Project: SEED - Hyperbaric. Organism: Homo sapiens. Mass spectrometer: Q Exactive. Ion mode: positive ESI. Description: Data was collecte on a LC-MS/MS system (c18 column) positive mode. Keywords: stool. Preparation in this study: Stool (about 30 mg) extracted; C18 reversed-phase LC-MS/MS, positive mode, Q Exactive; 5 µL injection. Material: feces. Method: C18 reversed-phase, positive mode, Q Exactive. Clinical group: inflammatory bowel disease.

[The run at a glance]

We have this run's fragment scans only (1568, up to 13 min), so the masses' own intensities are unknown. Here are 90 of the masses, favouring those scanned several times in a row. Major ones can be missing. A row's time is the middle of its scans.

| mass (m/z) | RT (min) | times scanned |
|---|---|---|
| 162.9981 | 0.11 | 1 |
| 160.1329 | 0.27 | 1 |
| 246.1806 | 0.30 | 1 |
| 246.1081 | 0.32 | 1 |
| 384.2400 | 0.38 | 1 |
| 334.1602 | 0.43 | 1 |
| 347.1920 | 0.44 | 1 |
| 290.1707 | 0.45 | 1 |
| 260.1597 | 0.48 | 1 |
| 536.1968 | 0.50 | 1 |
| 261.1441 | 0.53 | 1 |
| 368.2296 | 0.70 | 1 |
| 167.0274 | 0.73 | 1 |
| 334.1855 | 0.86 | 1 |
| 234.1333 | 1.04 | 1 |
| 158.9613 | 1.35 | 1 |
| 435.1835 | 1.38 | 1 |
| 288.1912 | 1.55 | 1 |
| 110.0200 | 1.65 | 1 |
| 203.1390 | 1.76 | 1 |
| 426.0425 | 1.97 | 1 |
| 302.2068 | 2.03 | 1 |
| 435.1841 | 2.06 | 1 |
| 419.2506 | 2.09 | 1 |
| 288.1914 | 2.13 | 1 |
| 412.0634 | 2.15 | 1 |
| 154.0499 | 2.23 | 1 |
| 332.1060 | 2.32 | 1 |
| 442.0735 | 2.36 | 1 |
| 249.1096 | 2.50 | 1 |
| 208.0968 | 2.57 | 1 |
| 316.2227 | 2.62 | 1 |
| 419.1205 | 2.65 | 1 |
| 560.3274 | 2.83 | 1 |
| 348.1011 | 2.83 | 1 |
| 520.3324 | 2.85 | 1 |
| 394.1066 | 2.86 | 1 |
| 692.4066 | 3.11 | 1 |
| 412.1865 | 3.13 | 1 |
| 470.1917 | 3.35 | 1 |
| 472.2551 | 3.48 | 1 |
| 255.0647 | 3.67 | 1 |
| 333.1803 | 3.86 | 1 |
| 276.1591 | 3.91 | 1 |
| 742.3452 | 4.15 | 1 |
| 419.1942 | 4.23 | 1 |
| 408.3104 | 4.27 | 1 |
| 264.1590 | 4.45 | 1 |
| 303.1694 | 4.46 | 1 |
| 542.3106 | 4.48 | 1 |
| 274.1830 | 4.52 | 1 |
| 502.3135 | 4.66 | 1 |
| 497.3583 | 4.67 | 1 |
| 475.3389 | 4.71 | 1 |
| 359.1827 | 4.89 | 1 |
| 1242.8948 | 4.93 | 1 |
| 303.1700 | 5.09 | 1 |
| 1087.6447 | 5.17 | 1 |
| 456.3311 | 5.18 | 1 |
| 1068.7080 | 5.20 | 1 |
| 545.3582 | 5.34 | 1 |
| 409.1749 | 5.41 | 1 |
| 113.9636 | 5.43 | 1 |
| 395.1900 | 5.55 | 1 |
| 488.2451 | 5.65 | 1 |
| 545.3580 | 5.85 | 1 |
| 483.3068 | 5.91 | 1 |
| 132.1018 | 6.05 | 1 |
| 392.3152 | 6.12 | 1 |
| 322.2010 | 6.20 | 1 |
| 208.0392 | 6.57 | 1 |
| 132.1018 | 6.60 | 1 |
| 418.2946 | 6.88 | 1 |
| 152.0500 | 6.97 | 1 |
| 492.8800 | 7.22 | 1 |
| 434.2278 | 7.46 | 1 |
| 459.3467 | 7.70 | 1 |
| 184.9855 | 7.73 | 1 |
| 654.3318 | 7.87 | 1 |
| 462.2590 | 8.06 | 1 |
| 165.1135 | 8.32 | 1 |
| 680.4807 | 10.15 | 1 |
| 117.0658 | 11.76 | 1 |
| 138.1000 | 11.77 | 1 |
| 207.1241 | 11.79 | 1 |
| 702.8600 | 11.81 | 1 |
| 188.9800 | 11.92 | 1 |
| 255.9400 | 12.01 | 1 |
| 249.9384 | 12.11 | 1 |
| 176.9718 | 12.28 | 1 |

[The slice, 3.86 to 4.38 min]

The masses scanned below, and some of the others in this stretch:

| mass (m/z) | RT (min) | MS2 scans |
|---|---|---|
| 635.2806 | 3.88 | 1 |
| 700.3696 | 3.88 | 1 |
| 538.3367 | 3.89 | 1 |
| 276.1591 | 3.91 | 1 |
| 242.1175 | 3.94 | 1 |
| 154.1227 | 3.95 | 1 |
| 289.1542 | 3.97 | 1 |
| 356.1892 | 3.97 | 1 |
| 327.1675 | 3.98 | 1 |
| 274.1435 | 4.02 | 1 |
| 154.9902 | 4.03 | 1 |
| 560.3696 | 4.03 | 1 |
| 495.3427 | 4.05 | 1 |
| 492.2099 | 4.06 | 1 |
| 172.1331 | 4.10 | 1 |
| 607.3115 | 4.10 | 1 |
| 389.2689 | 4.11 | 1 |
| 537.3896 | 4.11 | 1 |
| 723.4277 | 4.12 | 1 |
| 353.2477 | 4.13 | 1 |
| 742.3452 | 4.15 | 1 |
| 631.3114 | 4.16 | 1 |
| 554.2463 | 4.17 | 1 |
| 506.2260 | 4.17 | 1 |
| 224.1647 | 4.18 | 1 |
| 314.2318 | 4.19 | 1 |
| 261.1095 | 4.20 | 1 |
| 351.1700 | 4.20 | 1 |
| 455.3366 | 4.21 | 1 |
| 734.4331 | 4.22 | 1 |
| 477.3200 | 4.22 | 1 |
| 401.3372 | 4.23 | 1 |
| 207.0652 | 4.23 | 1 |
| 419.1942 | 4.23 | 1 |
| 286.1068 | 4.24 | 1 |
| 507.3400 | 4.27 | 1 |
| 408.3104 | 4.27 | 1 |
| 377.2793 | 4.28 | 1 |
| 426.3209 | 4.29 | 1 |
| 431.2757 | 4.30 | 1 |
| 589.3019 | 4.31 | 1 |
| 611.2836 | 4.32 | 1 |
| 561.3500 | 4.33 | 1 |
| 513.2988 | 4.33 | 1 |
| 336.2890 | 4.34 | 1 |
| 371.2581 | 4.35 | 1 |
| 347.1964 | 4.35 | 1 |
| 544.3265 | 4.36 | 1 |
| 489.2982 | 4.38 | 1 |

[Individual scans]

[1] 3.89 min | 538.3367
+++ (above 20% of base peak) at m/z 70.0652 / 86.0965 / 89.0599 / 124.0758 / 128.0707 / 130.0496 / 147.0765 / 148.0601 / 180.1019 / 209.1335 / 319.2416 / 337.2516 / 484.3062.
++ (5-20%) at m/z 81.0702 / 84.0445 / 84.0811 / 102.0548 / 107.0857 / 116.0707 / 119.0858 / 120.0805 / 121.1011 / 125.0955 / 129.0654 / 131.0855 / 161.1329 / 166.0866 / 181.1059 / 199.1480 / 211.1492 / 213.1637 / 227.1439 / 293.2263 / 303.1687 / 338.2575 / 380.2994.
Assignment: Composition C29H48NO8+; not identified further.
Peak formulas, by exact mass: 484.3062 C29H42NO5+ loss of 3 H2O | 380.2994 C19H42NO6+ | 293.2263 C22H29+ | 227.1439 C16H19O+ | 213.1637 C16H21+ | 209.1335 C16H17+ | 199.1480 C15H19+ | 180.1019 C10H14NO2+ | 166.0866 C9H12NO2+ | 161.1329 C12H17+ | 148.0601 C5H10NO4+ | 131.0855 C10H11+ | 130.0496 C5H8NO3+ | 128.0707 C6H10NO2+ | 125.0955 C8H13O+ | 124.0758 C7H10NO+ | 121.1011 C9H13+ | 120.0805 C8H10N+ | 119.0858 C9H11+ | 116.0707 C5H10NO2+ | 107.0857 C8H11+ | 102.0548 C4H8NO2+ | 86.0965 C5H12N+ | 84.0811 C5H10N+ | 84.0445 C4H6NO+ | 81.0702 C6H9+ | 70.0652 C4H8N+

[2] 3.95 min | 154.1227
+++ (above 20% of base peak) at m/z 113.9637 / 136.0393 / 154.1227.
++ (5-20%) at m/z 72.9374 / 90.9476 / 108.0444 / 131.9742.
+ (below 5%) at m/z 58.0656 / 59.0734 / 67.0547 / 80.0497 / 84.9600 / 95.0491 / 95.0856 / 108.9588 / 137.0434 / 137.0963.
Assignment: Best ion formula, uncertain: C9H16NO+.

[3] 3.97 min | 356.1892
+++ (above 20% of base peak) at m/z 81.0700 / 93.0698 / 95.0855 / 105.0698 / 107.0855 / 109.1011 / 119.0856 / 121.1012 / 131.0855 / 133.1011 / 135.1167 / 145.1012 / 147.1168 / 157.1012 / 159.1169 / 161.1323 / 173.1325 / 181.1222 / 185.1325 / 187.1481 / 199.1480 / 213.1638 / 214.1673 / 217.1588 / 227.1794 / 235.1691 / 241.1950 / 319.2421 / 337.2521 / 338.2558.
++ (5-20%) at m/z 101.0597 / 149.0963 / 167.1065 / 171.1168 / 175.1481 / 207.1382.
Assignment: Small ions: 173.1325 C13H17+, 171.1168 C13H15+, 161.1323 C12H17+, 159.1169 C12H15+, 157.1012 C12H13+, 149.0963 C10H13O+, 147.1168 C11H15+, 145.1012 C11H13+, 135.1167 C10H15+, 133.1011 C10H13+, 131.0855 C10H11+, 121.1012 C9H13+, 119.0856 C9H11+, 109.1011 C8H13+, 107.0855 C8H11+, 105.0698 C8H9+, 101.0597 C5H9O2+, 95.0855 C7H11+, 93.0698 C7H9+, 81.0700 C6H9+. Ranked ion formulas (unconfirmed): C18H30NO4S+, score 0.47. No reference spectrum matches.

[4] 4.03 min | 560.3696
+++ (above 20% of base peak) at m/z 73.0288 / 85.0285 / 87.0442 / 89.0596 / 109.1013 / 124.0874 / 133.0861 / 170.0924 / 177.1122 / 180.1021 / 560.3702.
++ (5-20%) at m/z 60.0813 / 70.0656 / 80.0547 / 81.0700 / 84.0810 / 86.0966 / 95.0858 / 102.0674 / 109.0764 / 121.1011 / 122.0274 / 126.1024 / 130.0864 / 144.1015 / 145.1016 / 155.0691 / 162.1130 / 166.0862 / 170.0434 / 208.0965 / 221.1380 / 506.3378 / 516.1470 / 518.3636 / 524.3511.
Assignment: Small ions: 170.0924 C7H12N3O2+, 162.1130 C7H16NO3+, 145.1016 C11H13+, 133.0861 C6H13O3+, 130.0864 C6H12NO2+, 126.1024 C6H12N3+, 121.1011 C9H13+, 109.1013 C8H13+, 109.0764 C6H9N2+, 95.0858 C7H11+, 89.0596 C4H9O2+, 87.0442 C4H7O2+, 86.0966 C5H12N+, 85.0285 C4H5O2+, 84.0810 C5H10N+, 81.0700 C6H9+, 73.0288 C3H5O2+, 70.0656 C4H8N+, 60.0813 C3H10N+. No confident formula. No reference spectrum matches.

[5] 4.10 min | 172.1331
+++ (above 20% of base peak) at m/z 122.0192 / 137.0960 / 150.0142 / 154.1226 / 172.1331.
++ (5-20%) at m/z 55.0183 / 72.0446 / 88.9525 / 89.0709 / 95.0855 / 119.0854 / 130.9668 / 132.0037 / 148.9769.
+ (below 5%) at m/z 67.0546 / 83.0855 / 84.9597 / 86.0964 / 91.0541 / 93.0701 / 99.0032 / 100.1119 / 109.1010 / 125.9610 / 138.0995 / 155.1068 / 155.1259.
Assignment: [M+H]+ of C9H17NO2; probably gabapentin, NCC1(CC(=O)O)CCCCC1 or a near isomer. Class: Carboxylic acids and derivatives.
Chance of each structure for C9H17NO2 [M+H]+: gabapentin, NCC1(CC(=O)O)CCCCC1: 0.47 | other: 0.53
Peak formulas, by exact mass: 172.1331 precursor | 155.1068 C9H15O2+ loss of NH3 | 154.1226 C9H16NO+ loss of H2O | 137.0960 C9H13O+ loss of H2O + NH3 | 119.0854 C9H11+ loss of 2 H2O + NH3 | 95.0855 C7H11+ loss of C2H7NO2 | 72.0446 C3H6NO+ | 55.0183 C3H3O+

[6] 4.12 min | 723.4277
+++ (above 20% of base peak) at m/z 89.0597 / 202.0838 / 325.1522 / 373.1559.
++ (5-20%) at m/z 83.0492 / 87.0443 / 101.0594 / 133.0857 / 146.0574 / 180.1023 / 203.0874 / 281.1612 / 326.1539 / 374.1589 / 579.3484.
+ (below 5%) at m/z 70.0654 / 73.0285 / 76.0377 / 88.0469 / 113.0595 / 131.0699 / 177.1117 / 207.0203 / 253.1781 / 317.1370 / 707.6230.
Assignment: Small ions: 133.0857 C6H13O3+, 101.0594 C5H9O2+, 89.0597 C4H9O2+, 87.0443 C4H7O2+, 83.0492 C5H7O+. Ranked ion formulas (unconfirmed): C34H63N2O14+, score 0.17. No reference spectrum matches.

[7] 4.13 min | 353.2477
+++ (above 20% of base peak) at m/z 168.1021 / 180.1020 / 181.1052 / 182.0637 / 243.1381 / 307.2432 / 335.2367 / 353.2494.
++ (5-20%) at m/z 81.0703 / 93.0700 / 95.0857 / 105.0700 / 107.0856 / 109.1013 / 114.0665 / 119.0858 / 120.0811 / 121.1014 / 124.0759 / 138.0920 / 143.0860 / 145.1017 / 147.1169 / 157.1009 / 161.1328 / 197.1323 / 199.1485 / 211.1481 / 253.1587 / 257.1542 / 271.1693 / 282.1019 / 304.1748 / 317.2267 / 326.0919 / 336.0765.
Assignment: Losses from the precursor: H2O to 335.2367, 2 H2O to 317.2267, CH2O2 to 307.2432. Small ions: 161.1328 C12H17+, 157.1009 C12H13+, 147.1169 C11H15+, 145.1017 C11H13+, 143.0860 C11H11+, 138.0920 C8H12NO+, 124.0759 C7H10NO+, 121.1014 C9H13+, 120.0811 C8H10N+, 119.0858 C9H11+, 114.0665 C4H8N3O+, 109.1013 C8H13+, 107.0856 C8H11+, 105.0700 C8H9+, 95.0857 C7H11+, 93.0700 C7H9+, 81.0703 C6H9+. No confident formula. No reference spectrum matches.

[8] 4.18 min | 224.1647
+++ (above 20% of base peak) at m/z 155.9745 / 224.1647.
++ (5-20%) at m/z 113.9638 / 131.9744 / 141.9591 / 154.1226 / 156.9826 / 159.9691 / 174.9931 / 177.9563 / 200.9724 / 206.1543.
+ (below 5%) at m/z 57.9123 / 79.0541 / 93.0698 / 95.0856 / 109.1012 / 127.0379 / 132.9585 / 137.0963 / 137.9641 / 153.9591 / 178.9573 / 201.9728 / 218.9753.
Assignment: Best ion formula, uncertain: C13H22NO2+.

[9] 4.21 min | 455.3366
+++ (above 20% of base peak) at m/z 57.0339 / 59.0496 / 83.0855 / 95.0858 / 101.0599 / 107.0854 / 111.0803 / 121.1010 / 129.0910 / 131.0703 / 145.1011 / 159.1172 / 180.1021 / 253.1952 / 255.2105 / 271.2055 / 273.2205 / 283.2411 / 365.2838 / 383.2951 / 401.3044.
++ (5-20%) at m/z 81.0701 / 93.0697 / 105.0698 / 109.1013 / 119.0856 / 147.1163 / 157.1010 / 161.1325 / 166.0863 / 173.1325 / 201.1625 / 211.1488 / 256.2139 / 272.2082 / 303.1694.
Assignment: Losses from the precursor: 3 H2O to 401.3044. Small ions: 173.1325 C13H17+, 161.1325 C12H17+, 159.1172 C12H15+, 157.1010 C12H13+, 147.1163 C11H15+, 145.1011 C11H13+, 131.0703 C6H11O3+, 129.0910 C7H13O2+, 121.1010 C9H13+, 119.0856 C9H11+, 111.0803 C7H11O+, 109.1013 C8H13+, 107.0854 C8H11+, 105.0698 C8H9+, 101.0599 C5H9O2+, 95.0858 C7H11+, 93.0697 C7H9+, 83.0855 C6H11+, 81.0701 C6H9+, 59.0496 C3H7O+, 57.0339 C3H5O+. Ranked ion formulas (unconfirmed): C26H47O6+, score 0.32. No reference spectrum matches.

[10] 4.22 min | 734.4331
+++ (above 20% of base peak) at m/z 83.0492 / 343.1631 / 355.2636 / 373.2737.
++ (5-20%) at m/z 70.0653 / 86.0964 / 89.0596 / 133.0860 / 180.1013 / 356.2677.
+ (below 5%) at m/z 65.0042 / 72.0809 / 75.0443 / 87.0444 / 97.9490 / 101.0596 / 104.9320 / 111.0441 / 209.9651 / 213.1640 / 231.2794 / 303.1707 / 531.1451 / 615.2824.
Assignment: Small ions: 133.0860 C6H13O3+, 89.0596 C4H9O2+, 86.0964 C5H12N+, 83.0492 C5H7O+, 70.0653 C4H8N+. No confident formula. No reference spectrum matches.

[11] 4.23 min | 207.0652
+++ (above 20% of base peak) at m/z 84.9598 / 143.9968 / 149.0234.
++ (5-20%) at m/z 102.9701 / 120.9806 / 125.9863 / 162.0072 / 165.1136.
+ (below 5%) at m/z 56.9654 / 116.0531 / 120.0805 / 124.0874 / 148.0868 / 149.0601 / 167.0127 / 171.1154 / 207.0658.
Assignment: Likely calcium adduct ion: CaC5H15N2O4+.

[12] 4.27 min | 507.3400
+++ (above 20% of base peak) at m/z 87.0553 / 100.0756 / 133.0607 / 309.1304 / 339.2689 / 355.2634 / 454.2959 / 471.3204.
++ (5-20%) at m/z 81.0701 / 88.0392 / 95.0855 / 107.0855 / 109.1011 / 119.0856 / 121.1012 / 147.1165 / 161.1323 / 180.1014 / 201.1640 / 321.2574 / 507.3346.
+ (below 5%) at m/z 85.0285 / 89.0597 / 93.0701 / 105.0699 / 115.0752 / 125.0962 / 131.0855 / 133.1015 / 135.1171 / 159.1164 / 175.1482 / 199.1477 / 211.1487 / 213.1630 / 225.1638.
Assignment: [M+H]+ of C28H46N2O6; probably Asn-UDCA, CC(CCC(=O)NC(CC(N)=O)C(=O)O)C1CCC2C3C(O)CC4CC(O)CCC4(C)C3CCC12C or a near isomer.
Peak formulas, by exact mass: 471.3204 C28H43N2O4+ loss of 2 H2O | 454.2959 C28H40NO4+ loss of 2 H2O + NH3 | 355.2634 C24H35O2+ | 339.2689 C24H35O+ | 225.1638 C17H21+ | 211.1487 C16H19+ | 201.1640 C15H21+ | 199.1477 C15H19+ | 180.1014 C10H14NO2+ | 175.1482 C13H19+ | 161.1323 C12H17+ | 159.1164 C12H15+ | 147.1165 C11H15+ | 135.1171 C10H15+ | 133.1015 C10H13+ | 133.0607 C4H9N2O3+ | 131.0855 C10H11+ | 125.0962 C8H13O+ | 121.1012 C9H13+ | 119.0856 C9H11+ | 115.0752 C6H11O2+ | 109.1011 C8H13+ | 107.0855 C8H11+ | 105.0699 C8H9+ | 100.0756 C5H10NO+ | 95.0855 C7H11+ | 93.0701 C7H9+ | 88.0392 C3H6NO2+ | 87.0553 C3H7N2O+ | 85.0285 C4H5O2+ | 81.0701 C6H9+

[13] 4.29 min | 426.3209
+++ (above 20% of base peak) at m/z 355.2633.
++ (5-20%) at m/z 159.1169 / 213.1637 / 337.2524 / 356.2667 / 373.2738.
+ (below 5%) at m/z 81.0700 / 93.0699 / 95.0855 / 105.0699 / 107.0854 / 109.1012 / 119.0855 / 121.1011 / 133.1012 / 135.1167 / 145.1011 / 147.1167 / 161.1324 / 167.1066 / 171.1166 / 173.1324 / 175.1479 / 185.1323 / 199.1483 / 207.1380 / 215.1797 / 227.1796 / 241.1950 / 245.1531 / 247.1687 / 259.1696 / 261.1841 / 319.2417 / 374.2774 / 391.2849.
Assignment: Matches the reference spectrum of cholic acid. Formula C24H40O5, ion [M+NH4]+, structure C1CC2C3C(O)CC4CC(O)CCC4(C)C3CC(O)C2(C)C1C(C)CCC(=O)O.
Peak formulas, by exact mass: 373.2738 C24H37O3+ loss of 2 H2O + NH3 | 355.2633 C24H35O2+ | 337.2524 C24H33O+ | 227.1796 C17H23+ | 215.1797 C16H23+ | 213.1637 C16H21+ | 207.1380 C13H19O2+ | 199.1483 C15H19+ | 185.1323 C14H17+ | 175.1479 C13H19+ | 173.1324 C13H17+ | 167.1066 C10H15O2+ | 161.1324 C12H17+ | 159.1169 C12H15+ | 147.1167 C11H15+ | 145.1011 C11H13+ | 135.1167 C10H15+ | 133.1012 C10H13+ | 121.1011 C9H13+ | 119.0855 C9H11+ | 109.1012 C8H13+ | 107.0854 C8H11+ | 105.0699 C8H9+ | 95.0855 C7H11+ | 93.0699 C7H9+ | 81.0700 C6H9+

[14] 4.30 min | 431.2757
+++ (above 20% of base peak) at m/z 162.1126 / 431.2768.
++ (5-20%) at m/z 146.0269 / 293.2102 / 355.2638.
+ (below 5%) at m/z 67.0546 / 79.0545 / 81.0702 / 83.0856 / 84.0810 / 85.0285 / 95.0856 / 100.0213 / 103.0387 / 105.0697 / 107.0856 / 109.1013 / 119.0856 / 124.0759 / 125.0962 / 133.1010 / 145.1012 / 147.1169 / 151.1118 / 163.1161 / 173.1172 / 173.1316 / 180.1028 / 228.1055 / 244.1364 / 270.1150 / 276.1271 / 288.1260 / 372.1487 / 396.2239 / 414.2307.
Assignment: Comes out with scan 13, and the two masses fit one molecule, C24H40O5, as [M+NH4]+ there and [M+Na]+ here. So this ion is probably C24H40NaO5+.

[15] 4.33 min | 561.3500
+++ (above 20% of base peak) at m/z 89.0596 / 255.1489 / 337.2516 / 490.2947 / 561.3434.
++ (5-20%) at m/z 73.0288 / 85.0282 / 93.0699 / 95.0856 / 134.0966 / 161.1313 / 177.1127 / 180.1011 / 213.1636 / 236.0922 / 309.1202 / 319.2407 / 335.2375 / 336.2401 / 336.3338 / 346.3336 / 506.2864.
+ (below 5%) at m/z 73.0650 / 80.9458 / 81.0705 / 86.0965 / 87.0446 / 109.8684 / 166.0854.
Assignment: Small ions: 134.0966 C9H12N+, 95.0856 C7H11+, 93.0699 C7H9+, 89.0596 C4H9O2+, 87.0446 C4H7O2+, 86.0965 C5H12N+, 85.0282 C4H5O2+, 81.0705 C6H9+, 73.0650 C4H9O+, 73.0288 C3H5O2+. No confident formula. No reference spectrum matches.

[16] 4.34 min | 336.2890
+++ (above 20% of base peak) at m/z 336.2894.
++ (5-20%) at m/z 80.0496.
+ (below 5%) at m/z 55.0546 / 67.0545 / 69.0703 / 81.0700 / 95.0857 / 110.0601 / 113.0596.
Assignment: Likely formula C21H38NO2 ([M]+, ion C21H38NO2+).
Chance of each structure for C21H38NO2 [M]+: OCC(O)CCCCCCCCCCCCCC[n+]1ccccc1 (in silico): 0.18 | other: 0.82
Peak formulas, by exact mass: 336.2894 precursor | 113.0596 C6H9O2+ | 110.0601 C6H8NO+ | 95.0857 C7H11+ | 81.0700 C6H9+ | 80.0496 C5H6N+ | 69.0703 C5H9+ | 67.0545 C5H7+ | 55.0546 C4H7+

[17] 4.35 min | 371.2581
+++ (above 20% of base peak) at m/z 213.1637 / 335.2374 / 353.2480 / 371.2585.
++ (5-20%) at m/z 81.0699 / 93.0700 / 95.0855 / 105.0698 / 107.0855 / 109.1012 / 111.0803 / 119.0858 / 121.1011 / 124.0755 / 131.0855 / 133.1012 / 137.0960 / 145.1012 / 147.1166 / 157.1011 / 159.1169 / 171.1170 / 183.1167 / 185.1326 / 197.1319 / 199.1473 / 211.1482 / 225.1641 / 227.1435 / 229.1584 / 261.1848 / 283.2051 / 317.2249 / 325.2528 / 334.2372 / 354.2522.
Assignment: Composition C24H35O3+; not identified further.
Peak formulas, by exact mass: 371.2585 precursor | 353.2480 C24H33O2+ loss of H2O | 335.2374 C24H31O+ loss of 2 H2O | 325.2528 C23H33O+ loss of CH2O2 | 283.2051 C20H27O+ loss of C4H8O2 | 261.1848 C17H25O2+ | 229.1584 C16H21O+ | 227.1435 C16H19O+ | 225.1641 C17H21+ | 213.1637 C16H21+ | 211.1482 C16H19+ | 199.1473 C15H19+ | 197.1319 C15H17+ | 185.1326 C14H17+ | 183.1167 C14H15+ | 171.1170 C13H15+ | 159.1169 C12H15+ | 157.1011 C12H13+ | 147.1166 C11H15+ | 145.1012 C11H13+ | 137.0960 C9H13O+ | 133.1012 C10H13+ | 131.0855 C10H11+ | 121.1011 C9H13+ | 119.0858 C9H11+ | 111.0803 C7H11O+ | 109.1012 C8H13+ | 107.0855 C8H11+ | 105.0698 C8H9+ | 95.0855 C7H11+ | 93.0700 C7H9+ | 81.0699 C6H9+

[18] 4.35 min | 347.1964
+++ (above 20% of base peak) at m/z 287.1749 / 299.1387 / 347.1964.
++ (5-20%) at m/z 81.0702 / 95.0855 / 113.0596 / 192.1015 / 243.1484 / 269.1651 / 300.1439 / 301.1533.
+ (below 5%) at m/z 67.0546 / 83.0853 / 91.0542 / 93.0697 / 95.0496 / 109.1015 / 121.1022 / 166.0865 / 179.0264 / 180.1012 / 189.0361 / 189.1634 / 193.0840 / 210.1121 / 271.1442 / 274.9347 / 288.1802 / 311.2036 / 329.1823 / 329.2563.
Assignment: Best ion formula, uncertain: C19H27N2O4+.
Peak formulas, by exact mass: 347.1964 precursor | 299.1387 C17H19N2O3+ | 287.1749 C17H23N2O2+ loss of C2H4O2 | 271.1442 C16H19N2O2+ loss of C3H8O2 | 269.1651 C17H21N2O+ loss of C2H6O3 | 243.1484 C15H19N2O+ | 210.1121 C11H16NO3+ | 192.1015 C11H14NO2+ | 189.1634 C14H21+ | 180.1012 C10H14NO2+ | 166.0865 C9H12NO2+ | 113.0596 C6H9O2+ | 109.1015 C8H13+ | 95.0855 C7H11+ | 95.0496 C6H7O+ | 93.0697 C7H9+ | 91.0542 C7H7+ | 83.0853 C6H11+ | 81.0702 C6H9+ | 67.0546 C5H7+

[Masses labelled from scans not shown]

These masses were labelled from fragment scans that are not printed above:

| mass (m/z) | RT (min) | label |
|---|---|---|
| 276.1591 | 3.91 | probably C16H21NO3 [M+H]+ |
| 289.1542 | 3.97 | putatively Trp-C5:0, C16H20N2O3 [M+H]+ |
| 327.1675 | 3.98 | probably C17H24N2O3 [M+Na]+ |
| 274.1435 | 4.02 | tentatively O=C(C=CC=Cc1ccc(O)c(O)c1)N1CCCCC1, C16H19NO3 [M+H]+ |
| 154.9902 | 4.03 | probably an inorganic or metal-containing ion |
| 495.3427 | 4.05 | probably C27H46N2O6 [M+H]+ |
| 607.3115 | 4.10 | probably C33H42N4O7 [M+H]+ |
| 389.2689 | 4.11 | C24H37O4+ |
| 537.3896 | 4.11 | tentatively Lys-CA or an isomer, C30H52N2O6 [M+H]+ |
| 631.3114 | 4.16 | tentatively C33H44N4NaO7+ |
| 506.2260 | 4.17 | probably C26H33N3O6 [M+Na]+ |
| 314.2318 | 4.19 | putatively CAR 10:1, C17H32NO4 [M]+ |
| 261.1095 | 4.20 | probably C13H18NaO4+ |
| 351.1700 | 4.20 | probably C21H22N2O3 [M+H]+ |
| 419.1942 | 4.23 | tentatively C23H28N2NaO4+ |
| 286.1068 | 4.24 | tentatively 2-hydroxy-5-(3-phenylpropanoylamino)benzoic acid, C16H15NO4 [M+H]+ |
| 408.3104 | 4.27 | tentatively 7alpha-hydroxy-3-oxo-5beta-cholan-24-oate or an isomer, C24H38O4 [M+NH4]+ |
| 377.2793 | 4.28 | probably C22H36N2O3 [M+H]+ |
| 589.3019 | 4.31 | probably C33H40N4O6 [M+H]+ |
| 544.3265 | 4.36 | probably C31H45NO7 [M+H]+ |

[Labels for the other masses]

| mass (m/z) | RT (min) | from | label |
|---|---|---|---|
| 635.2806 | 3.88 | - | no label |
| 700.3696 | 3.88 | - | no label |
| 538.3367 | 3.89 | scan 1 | C29H48NO8+ |
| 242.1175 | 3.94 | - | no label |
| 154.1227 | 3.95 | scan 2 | tentatively C9H16NO+ |
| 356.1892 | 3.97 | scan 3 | no label |
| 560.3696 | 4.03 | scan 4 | no label |
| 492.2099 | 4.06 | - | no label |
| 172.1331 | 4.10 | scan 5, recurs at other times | likely gabapentin or an isomer, C9H17NO2 [M+H]+ (perhaps background, or a peak's tail) |
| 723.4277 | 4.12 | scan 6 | no label |
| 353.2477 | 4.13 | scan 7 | no label |
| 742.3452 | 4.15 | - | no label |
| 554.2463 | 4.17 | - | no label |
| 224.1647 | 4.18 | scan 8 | tentatively C13H22NO2+ |
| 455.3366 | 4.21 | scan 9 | no label |
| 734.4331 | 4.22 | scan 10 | no label |
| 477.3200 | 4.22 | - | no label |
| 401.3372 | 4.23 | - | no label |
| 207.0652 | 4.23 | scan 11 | probably a calcium adduct ion |
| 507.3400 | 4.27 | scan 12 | likely Asn-UDCA or an isomer, C28H46N2O6 [M+H]+ |
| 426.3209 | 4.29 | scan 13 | putatively cholic acid, C24H40O5 [M+NH4]+ |
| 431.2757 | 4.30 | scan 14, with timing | probably [M+Na]+ of the molecule that gives 426.3209 (putatively cholic acid) |
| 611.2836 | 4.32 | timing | probably [M+Na]+ of the molecule that gives 589.3019 (C33H40N4O6) |
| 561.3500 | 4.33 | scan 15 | no label |
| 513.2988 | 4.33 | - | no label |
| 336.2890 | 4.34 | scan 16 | probably C21H38NO2 [M]+ |
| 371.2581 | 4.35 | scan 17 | C24H35O3+ |
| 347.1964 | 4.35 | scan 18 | tentatively C19H27N2O4+ |
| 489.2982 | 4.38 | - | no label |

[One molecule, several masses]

- At 4.29 min, 2 masses probably come from one molecule, putatively cholic acid (C24H40O5): 426.3209 [M+NH4]+ and 431.2757 [M+Na]+.
- At 4.31 min, 2 masses probably come from one molecule, C33H40N4O6: 589.3019 [M+H]+ and 611.2836 [M+Na]+.